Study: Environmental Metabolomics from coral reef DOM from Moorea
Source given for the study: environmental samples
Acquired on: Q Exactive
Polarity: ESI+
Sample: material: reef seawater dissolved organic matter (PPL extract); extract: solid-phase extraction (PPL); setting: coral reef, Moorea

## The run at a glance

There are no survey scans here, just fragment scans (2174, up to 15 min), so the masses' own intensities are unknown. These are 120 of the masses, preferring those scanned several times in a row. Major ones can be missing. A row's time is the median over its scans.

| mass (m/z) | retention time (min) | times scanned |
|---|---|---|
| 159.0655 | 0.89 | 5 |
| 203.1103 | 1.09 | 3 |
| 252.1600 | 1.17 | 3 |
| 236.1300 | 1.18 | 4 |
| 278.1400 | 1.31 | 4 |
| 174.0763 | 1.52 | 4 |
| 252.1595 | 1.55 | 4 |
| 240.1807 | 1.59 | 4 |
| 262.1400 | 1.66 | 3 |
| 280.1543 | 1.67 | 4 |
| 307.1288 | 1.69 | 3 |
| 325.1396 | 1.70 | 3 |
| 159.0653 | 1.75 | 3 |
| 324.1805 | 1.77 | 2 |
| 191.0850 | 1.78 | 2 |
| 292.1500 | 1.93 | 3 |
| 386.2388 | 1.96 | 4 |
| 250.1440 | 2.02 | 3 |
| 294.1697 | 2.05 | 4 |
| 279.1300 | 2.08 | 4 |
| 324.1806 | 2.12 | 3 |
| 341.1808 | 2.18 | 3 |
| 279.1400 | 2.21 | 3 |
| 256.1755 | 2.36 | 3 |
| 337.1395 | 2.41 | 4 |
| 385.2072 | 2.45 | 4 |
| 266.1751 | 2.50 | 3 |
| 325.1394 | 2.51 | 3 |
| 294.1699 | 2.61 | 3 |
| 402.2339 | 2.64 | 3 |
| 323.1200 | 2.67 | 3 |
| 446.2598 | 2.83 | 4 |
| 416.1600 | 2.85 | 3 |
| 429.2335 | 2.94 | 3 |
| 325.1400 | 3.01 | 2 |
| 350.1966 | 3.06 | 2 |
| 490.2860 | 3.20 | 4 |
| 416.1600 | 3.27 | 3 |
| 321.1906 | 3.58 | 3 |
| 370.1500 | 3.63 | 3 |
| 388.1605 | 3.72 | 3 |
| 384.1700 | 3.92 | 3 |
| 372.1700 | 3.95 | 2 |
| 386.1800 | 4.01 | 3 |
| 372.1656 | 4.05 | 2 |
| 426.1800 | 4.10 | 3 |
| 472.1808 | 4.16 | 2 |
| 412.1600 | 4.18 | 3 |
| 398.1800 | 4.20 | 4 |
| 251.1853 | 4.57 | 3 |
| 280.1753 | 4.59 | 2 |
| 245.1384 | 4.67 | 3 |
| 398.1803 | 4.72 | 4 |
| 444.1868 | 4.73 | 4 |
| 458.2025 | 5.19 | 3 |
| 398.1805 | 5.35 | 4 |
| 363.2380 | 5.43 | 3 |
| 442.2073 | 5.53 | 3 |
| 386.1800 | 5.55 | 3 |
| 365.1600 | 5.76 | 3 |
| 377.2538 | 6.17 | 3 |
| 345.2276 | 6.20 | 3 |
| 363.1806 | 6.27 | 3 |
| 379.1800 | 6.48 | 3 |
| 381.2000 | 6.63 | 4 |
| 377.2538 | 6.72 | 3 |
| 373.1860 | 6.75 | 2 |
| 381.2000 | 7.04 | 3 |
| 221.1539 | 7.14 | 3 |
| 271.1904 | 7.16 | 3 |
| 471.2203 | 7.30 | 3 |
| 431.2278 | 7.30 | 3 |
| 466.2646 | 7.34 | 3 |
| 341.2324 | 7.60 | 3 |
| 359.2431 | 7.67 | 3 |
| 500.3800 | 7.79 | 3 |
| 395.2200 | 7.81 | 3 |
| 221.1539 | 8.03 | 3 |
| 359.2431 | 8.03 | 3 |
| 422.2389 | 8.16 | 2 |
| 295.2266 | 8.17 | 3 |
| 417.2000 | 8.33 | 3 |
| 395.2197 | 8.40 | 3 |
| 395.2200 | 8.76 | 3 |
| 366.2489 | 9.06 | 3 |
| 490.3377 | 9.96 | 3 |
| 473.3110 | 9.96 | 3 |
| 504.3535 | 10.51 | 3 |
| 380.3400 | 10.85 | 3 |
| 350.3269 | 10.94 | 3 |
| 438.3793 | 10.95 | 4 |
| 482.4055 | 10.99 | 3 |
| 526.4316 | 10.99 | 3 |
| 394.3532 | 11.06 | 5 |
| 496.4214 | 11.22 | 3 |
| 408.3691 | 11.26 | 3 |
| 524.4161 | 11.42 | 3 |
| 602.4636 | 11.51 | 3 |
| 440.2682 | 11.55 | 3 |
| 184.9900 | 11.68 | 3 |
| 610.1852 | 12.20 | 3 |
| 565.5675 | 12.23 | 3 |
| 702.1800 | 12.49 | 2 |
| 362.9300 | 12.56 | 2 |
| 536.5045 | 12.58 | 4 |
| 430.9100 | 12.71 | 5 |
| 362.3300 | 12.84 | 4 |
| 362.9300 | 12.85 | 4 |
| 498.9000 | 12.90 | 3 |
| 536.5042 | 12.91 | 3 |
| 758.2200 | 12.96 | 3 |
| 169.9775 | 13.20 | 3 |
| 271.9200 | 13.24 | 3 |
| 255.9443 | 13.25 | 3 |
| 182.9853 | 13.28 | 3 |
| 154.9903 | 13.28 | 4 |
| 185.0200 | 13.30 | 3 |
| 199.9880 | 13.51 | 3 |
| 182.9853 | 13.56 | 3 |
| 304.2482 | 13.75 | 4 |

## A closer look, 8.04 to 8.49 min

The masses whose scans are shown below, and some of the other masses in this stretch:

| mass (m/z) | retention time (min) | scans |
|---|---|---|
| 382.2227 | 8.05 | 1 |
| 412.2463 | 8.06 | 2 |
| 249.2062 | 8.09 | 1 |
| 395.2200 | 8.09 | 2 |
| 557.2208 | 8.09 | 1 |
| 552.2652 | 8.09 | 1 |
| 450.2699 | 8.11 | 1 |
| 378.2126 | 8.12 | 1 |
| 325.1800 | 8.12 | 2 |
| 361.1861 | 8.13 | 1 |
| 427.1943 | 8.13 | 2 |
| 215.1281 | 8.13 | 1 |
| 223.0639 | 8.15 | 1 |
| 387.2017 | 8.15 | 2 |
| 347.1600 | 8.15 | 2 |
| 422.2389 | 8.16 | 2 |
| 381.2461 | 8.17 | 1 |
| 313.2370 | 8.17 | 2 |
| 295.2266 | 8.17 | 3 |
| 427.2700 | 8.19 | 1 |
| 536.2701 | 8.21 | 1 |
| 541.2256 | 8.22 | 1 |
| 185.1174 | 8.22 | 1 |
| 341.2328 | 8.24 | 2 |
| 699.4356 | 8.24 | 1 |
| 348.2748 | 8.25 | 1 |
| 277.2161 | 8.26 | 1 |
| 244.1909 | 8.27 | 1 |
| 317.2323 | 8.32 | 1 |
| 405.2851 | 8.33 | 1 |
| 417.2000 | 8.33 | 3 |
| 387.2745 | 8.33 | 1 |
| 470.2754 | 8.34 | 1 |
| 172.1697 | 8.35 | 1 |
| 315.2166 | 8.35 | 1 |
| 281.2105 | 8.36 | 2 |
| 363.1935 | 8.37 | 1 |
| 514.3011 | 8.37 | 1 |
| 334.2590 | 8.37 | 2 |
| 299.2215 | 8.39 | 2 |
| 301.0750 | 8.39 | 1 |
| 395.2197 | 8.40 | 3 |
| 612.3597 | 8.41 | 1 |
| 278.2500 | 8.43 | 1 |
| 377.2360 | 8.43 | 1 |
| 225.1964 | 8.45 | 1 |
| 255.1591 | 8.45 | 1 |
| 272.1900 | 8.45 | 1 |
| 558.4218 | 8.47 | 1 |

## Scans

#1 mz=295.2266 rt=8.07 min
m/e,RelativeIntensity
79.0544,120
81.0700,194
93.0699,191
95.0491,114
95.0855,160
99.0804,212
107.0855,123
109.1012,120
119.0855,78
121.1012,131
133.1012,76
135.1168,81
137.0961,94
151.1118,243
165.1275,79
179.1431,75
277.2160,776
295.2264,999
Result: The ion is C18H31O3+.

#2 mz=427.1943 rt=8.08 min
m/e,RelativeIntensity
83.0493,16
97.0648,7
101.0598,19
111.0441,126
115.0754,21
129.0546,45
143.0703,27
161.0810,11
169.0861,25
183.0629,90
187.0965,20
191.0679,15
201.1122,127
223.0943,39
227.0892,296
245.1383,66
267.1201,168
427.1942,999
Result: Likely formula C19H32O9 ([M+Na]+, ion C19H32NaO9+).

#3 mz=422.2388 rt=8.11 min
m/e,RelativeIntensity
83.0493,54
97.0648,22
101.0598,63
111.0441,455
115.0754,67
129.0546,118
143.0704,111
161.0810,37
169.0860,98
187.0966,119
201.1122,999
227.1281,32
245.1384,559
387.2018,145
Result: Comes out with scan 2, and the two masses fit one molecule, C19H32O9, as [M+Na]+ there and [M+NH4]+ here. That would make the ion C19H36NO9+.

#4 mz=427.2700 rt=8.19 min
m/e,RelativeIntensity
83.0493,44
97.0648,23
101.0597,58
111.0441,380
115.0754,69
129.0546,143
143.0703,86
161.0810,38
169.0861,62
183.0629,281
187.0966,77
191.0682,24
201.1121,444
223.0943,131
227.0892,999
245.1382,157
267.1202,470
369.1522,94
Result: Small ions: 169.0861 C9H13O3+, 143.0703 C7H11O3+, 129.0546 C6H9O3+, 115.0754 C6H11O2+, 111.0441 C6H7O2+. Formula: undetermined. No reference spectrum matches.

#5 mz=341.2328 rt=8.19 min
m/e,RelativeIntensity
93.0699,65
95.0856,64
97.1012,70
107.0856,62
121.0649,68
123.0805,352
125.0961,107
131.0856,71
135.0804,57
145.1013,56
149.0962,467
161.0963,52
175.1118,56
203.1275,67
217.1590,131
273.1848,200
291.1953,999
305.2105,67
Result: Likely formula C19H32O5 ([M+H]+, ion C19H33O5+).

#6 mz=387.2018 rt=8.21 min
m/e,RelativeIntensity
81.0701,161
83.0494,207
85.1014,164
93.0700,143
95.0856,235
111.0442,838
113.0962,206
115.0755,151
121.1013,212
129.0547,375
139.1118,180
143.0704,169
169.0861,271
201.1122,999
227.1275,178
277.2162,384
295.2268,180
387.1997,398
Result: The ion is C19H31O8+.

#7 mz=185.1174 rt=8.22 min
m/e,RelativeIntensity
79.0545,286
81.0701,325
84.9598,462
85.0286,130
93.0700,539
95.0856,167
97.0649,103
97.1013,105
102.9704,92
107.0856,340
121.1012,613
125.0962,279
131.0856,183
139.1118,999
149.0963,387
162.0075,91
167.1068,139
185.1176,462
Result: The ion is C10H17O3+.

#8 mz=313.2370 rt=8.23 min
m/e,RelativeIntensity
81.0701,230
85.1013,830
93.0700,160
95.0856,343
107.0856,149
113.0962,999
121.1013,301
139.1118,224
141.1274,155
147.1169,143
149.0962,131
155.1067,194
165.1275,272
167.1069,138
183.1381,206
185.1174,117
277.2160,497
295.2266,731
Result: The ion is C18H33O4+.

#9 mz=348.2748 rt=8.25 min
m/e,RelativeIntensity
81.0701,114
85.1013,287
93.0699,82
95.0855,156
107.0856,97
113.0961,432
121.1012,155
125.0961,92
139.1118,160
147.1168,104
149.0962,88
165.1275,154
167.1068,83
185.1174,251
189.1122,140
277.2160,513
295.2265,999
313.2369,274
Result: Mass differences fit H2O + NH3 to 313.2369. Tentatively the lipid FA 18:1;O3 (C18H34O5, [M+NH4]+).

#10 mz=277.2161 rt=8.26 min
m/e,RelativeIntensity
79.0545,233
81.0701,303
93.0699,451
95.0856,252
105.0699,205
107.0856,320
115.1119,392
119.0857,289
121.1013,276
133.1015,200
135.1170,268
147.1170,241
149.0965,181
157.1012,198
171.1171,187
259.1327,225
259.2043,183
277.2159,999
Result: The ion is C18H29O2+.

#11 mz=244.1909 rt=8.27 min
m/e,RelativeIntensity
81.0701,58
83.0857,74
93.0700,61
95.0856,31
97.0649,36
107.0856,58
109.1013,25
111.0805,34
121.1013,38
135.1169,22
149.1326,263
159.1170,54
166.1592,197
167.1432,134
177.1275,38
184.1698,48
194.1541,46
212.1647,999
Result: Likely formula C13H25NO3 ([M+H]+, ion C13H26NO3+).

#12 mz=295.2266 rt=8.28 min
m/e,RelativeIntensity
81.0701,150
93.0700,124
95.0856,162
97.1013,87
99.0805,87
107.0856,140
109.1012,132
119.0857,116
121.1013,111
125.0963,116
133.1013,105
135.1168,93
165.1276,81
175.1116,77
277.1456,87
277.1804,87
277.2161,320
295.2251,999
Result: Elutes with scan 9, and together they fit one molecule, C18H34O5, as [M+NH4]+ there and [M+H-2H2O]+ here. That would make the ion C18H31O3+.

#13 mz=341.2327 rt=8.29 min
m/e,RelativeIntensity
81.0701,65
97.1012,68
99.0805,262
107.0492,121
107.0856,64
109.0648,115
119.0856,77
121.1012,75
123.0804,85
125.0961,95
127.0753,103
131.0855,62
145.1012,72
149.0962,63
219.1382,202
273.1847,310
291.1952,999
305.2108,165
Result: Likely formula C19H32O5 ([M+H]+, ion C19H33O5+).

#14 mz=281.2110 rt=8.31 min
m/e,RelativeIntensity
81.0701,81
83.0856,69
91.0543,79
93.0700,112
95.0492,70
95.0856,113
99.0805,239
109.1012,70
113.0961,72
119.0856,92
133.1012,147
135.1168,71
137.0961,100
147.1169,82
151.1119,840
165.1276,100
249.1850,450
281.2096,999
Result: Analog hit: Methyl jasmonate | CCC=CCC1C(=O)CCC1CC(=O)OC | [M+H]+ | delta +56.0626 | +C4H8. Likely C17H28O3, observed as [M+H]+. The formula is firmer than the structure.

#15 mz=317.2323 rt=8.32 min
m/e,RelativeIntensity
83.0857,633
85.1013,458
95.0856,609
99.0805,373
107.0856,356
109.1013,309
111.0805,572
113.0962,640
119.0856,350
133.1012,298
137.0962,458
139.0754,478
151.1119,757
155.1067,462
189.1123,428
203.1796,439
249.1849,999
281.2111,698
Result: Likely formula C17H32O5 ([M+H]+, ion C17H33O5+).

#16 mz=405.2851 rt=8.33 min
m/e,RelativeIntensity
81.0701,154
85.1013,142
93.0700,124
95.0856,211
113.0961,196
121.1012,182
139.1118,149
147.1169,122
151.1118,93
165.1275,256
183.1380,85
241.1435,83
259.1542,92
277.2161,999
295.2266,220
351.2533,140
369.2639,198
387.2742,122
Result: Mass differences fit H2O to 387.2742, 2 H2O to 369.2639, 3 H2O to 351.2533. Tentatively the lipid MG 18:1;O3 (C21H40O7, [M+H]+).

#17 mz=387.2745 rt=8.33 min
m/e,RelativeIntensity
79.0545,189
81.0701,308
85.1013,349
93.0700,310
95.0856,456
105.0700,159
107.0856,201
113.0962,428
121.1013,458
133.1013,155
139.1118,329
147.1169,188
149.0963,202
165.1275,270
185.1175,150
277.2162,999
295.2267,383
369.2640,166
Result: Elutes with scan 16, and together they fit one molecule, C21H40O7, as [M+H]+ there and [M+H-H2O]+ here. That would make the ion C21H39O6+.

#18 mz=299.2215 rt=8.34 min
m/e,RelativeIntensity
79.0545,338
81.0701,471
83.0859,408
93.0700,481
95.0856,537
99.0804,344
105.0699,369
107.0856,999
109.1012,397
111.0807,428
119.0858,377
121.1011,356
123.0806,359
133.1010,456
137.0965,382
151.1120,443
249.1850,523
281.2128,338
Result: Appears at about the same time as scan 15, and the two masses fit one molecule, C17H32O5, as [M+H]+ there and [M+H-H2O]+ here. The ion is then C17H31O4+.

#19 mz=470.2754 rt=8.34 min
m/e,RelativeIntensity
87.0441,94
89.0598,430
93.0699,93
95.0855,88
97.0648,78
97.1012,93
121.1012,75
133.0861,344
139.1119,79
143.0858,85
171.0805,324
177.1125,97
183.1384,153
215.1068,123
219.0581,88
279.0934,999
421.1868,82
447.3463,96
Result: Small ions: 133.0861 C6H13O3+, 97.1012 C7H13+, 93.0699 C7H9+, 89.0598 C4H9O2+, 87.0441 C4H7O2+. Often a marker: 133.0861 (polyethylene glycol unit), 89.0598 (polyethylene glycol unit); isomers are possible. Formula: undetermined. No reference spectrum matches.

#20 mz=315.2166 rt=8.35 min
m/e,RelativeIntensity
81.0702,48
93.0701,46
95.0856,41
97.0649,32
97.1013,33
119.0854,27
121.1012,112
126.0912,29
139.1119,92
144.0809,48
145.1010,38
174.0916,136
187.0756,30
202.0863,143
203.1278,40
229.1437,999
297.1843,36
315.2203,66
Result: Best ion formula, uncertain: C17H31O5+. This spectrum alone may not be enough to confirm it.

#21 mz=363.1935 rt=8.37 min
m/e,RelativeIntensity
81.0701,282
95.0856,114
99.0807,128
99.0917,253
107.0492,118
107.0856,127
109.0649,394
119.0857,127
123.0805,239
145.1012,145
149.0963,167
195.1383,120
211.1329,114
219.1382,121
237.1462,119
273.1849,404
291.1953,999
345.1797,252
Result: Best ion formula, uncertain: C19H32KO4+. This ion alone may not settle the call.

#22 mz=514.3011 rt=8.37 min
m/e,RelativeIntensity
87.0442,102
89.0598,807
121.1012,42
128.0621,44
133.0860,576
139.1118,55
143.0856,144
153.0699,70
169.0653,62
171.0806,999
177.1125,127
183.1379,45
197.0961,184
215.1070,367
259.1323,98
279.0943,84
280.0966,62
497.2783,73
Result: Likely formula C26H40O9 ([M+NH4]+, ion C26H44NO9+). Class: Naphthalenes.

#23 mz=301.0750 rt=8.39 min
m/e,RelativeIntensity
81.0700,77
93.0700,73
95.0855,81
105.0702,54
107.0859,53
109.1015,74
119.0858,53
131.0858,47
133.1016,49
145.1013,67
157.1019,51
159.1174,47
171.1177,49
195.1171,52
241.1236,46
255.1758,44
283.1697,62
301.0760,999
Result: Best ion formula, uncertain: C18H15NaOP+. This ion alone may not settle the call.

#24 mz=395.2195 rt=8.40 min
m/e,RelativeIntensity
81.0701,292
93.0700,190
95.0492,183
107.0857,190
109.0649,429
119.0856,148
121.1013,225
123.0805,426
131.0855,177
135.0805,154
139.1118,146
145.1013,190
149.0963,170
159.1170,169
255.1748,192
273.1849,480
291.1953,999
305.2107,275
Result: Small ions: 145.1013 C11H13+, 123.0805 C8H11O+, 121.1013 C9H13+, 109.0649 C7H9O+, 81.0701 C6H9+. Ranked ion formulas (unconfirmed): C23H32NaO4+, score 0.13. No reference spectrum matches.

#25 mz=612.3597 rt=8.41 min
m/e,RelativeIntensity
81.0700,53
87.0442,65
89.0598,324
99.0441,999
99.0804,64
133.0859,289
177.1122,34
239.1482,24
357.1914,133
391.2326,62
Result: Likely formula C28H50O13 ([M+NH4]+, ion C28H54NO13+).

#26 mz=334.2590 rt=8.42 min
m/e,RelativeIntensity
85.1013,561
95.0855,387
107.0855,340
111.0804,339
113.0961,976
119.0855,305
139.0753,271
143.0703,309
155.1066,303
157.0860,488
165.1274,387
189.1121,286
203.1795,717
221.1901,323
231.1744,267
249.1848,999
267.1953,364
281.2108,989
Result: Elutes with scan 15, and together they fit one molecule, C17H32O5, as [M+H]+ there and [M+NH4]+ here. So this ion is probably C17H36NO5+.

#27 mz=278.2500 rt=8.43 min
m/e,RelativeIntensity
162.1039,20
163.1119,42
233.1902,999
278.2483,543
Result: Best ion formula, uncertain: C18H32NO+.

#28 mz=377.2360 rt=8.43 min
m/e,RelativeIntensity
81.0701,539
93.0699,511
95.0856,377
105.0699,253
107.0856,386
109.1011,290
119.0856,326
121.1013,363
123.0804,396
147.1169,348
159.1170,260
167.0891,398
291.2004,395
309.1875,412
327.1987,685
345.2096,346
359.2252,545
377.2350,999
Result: Mass differences fit H2O to 359.2252, CH4O to 345.2096. Small ions: 123.0804 C8H11O+, 107.0856 C8H11+, 95.0856 C7H11+, 93.0699 C7H9+, 81.0701 C6H9+. Ranked ion formulas (unconfirmed): C19H37O5S+, score 0.64. If right, neutral C19H36O5S, [M+H]+. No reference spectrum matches.

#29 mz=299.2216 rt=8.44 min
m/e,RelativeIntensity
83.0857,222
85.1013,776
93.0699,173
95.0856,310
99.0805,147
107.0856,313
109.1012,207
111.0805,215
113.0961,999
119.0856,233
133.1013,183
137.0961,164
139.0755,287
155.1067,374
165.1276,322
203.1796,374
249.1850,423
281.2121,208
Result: Elutes with scan 15, and together they fit one molecule, C17H32O5, as [M+H]+ there and [M+H-H2O]+ here. That would make the ion C17H31O4+.

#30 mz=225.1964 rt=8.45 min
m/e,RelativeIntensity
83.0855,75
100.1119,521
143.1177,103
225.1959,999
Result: [M+H]+ of C13H24N2O: Dicyclohexylurea, O=C(NC1CCCCC1)NC1CCCCC1.
Possible structures for C13H24N2O [M+H]+ (probability): 0.98 Dicyclohexylurea, O=C(NC1CCCCC1)NC1CCCCC1 | 0.02 none of these

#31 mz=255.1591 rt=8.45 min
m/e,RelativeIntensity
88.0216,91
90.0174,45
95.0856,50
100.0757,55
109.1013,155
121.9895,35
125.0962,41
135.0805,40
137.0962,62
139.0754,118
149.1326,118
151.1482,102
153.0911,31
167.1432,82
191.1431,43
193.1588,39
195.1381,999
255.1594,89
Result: The ion is C14H23O4+.

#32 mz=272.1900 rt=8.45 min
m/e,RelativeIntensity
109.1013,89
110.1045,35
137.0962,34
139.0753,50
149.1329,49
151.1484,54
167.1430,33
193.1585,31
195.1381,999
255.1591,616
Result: Small ions: 151.1484 C11H19+, 109.1013 C8H13+. Formula: undetermined. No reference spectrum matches.

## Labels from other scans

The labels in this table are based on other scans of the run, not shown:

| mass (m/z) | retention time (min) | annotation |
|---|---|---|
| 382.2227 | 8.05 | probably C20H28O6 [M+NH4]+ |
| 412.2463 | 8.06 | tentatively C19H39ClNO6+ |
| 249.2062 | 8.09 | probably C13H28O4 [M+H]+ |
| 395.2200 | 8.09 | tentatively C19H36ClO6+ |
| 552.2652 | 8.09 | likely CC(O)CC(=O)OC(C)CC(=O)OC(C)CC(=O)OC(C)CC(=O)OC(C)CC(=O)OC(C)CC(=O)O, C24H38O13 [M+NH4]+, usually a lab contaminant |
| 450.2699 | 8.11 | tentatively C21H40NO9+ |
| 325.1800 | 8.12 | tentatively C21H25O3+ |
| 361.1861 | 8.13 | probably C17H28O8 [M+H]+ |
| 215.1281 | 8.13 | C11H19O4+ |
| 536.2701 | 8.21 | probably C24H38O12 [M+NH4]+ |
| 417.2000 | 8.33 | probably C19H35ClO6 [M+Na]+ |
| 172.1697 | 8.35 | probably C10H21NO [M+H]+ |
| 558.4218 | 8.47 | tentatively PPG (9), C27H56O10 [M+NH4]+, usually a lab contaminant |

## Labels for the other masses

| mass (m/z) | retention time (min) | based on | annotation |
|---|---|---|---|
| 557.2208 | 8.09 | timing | probably [M+Na]+ of the molecule that gives 552.2652 (C24H38O13), usually a lab contaminant |
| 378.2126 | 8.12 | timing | probably [M+NH4]+ of the molecule that gives 361.1861 (C17H28O8) |
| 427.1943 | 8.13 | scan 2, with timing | probably [M+Na]+ of the molecule that gives 422.2389 (C19H32O9) |
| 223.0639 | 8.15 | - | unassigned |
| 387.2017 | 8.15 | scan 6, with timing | probably [M+H-H2O]+ of the molecule that gives 422.2389 (C19H32O9) |
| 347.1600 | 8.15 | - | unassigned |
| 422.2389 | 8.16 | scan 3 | probably C19H32O9 [M+NH4]+ |
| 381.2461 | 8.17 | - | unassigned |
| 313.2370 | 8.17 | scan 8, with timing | probably [M+H-H2O]+ of the molecule that gives 348.2748 (tentatively FA 18:1;O3) |
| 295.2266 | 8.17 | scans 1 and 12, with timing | probably [M+H-2H2O]+ of the molecule that gives 348.2748 (tentatively FA 18:1;O3) |
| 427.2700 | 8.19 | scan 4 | unassigned |
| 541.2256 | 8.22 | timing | probably [M+Na]+ of the molecule that gives 536.2701 (C24H38O12) |
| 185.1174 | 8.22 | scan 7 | C10H17O3+ |
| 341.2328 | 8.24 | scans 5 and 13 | probably C19H32O5 [M+H]+ |
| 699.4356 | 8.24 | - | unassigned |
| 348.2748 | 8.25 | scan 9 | tentatively FA 18:1;O3, C18H34O5 [M+NH4]+ |
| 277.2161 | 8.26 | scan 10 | C18H29O2+ |
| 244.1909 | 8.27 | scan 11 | probably C13H25NO3 [M+H]+ |
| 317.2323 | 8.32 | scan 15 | probably C17H32O5 [M+H]+ |
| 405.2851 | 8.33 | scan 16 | tentatively MG 18:1;O3, C21H40O7 [M+H]+ |
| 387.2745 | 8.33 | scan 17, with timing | probably [M+H-H2O]+ of the molecule that gives 405.2851 (tentatively MG 18:1;O3) |
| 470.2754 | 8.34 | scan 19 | unassigned |
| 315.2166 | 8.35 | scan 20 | tentatively C17H31O5+ |
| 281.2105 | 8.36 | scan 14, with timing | probably [M+H-2H2O]+ of the molecule that gives 317.2323 (C17H32O5) |
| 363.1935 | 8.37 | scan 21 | tentatively C19H32KO4+ |
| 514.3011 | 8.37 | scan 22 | probably C26H40O9 [M+NH4]+ |
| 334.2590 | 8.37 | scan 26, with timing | probably [M+NH4]+ of the molecule that gives 317.2323 (C17H32O5) |
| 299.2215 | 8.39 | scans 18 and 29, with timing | probably [M+H-H2O]+ of the molecule that gives 317.2323 (C17H32O5) |
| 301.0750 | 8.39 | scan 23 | tentatively C18H15NaOP+ |
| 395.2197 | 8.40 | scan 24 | unassigned |
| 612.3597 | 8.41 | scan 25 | probably C28H50O13 [M+NH4]+ |
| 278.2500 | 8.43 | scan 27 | tentatively C18H32NO+ |
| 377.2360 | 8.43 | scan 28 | unassigned |
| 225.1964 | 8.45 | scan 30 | Dicyclohexylurea, C13H24N2O [M+H]+, usually a lab contaminant |
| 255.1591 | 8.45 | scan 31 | C14H23O4+ |
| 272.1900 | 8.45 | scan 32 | unassigned |

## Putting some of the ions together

- At 8.09 min, 2 masses probably come from one molecule, likely CC(O)CC(=O)OC(C)CC(=O)OC(C)CC(=O)OC(C)CC(=O)OC(C)CC(=O)OC(C)CC(=O)O (C24H38O13), usually a lab contaminant: 552.2652 [M+NH4]+ and 557.2208 [M+Na]+.
- At 8.13 min, 2 masses probably come from one molecule, C17H28O8: 361.1861 [M+H]+ and 378.2126 [M+NH4]+.
- At 8.16 min, 3 masses probably come from one molecule, C19H32O9: 422.2389 [M+NH4]+, 427.1943 [M+Na]+ and 387.2017 [M+H-H2O]+.
- At 8.21 min, 2 masses probably come from one molecule, C24H38O12: 536.2701 [M+NH4]+ and 541.2256 [M+Na]+.
- At 8.25 min, 3 masses probably come from one molecule, tentatively FA 18:1;O3 (C18H34O5): 348.2748 [M+NH4]+, 313.2370 [M+H-H2O]+ and 295.2266 [M+H-2H2O]+.
- At 8.32 min, 4 masses probably come from one molecule, C17H32O5: 317.2323 [M+H]+, 334.2590 [M+NH4]+, 299.2215 [M+H-H2O]+ and 281.2105 [M+H-2H2O]+.
- At 8.33 min, 2 masses probably come from one molecule, tentatively MG 18:1;O3 (C21H40O7): 405.2851 [M+H]+ and 387.2745 [M+H-H2O]+.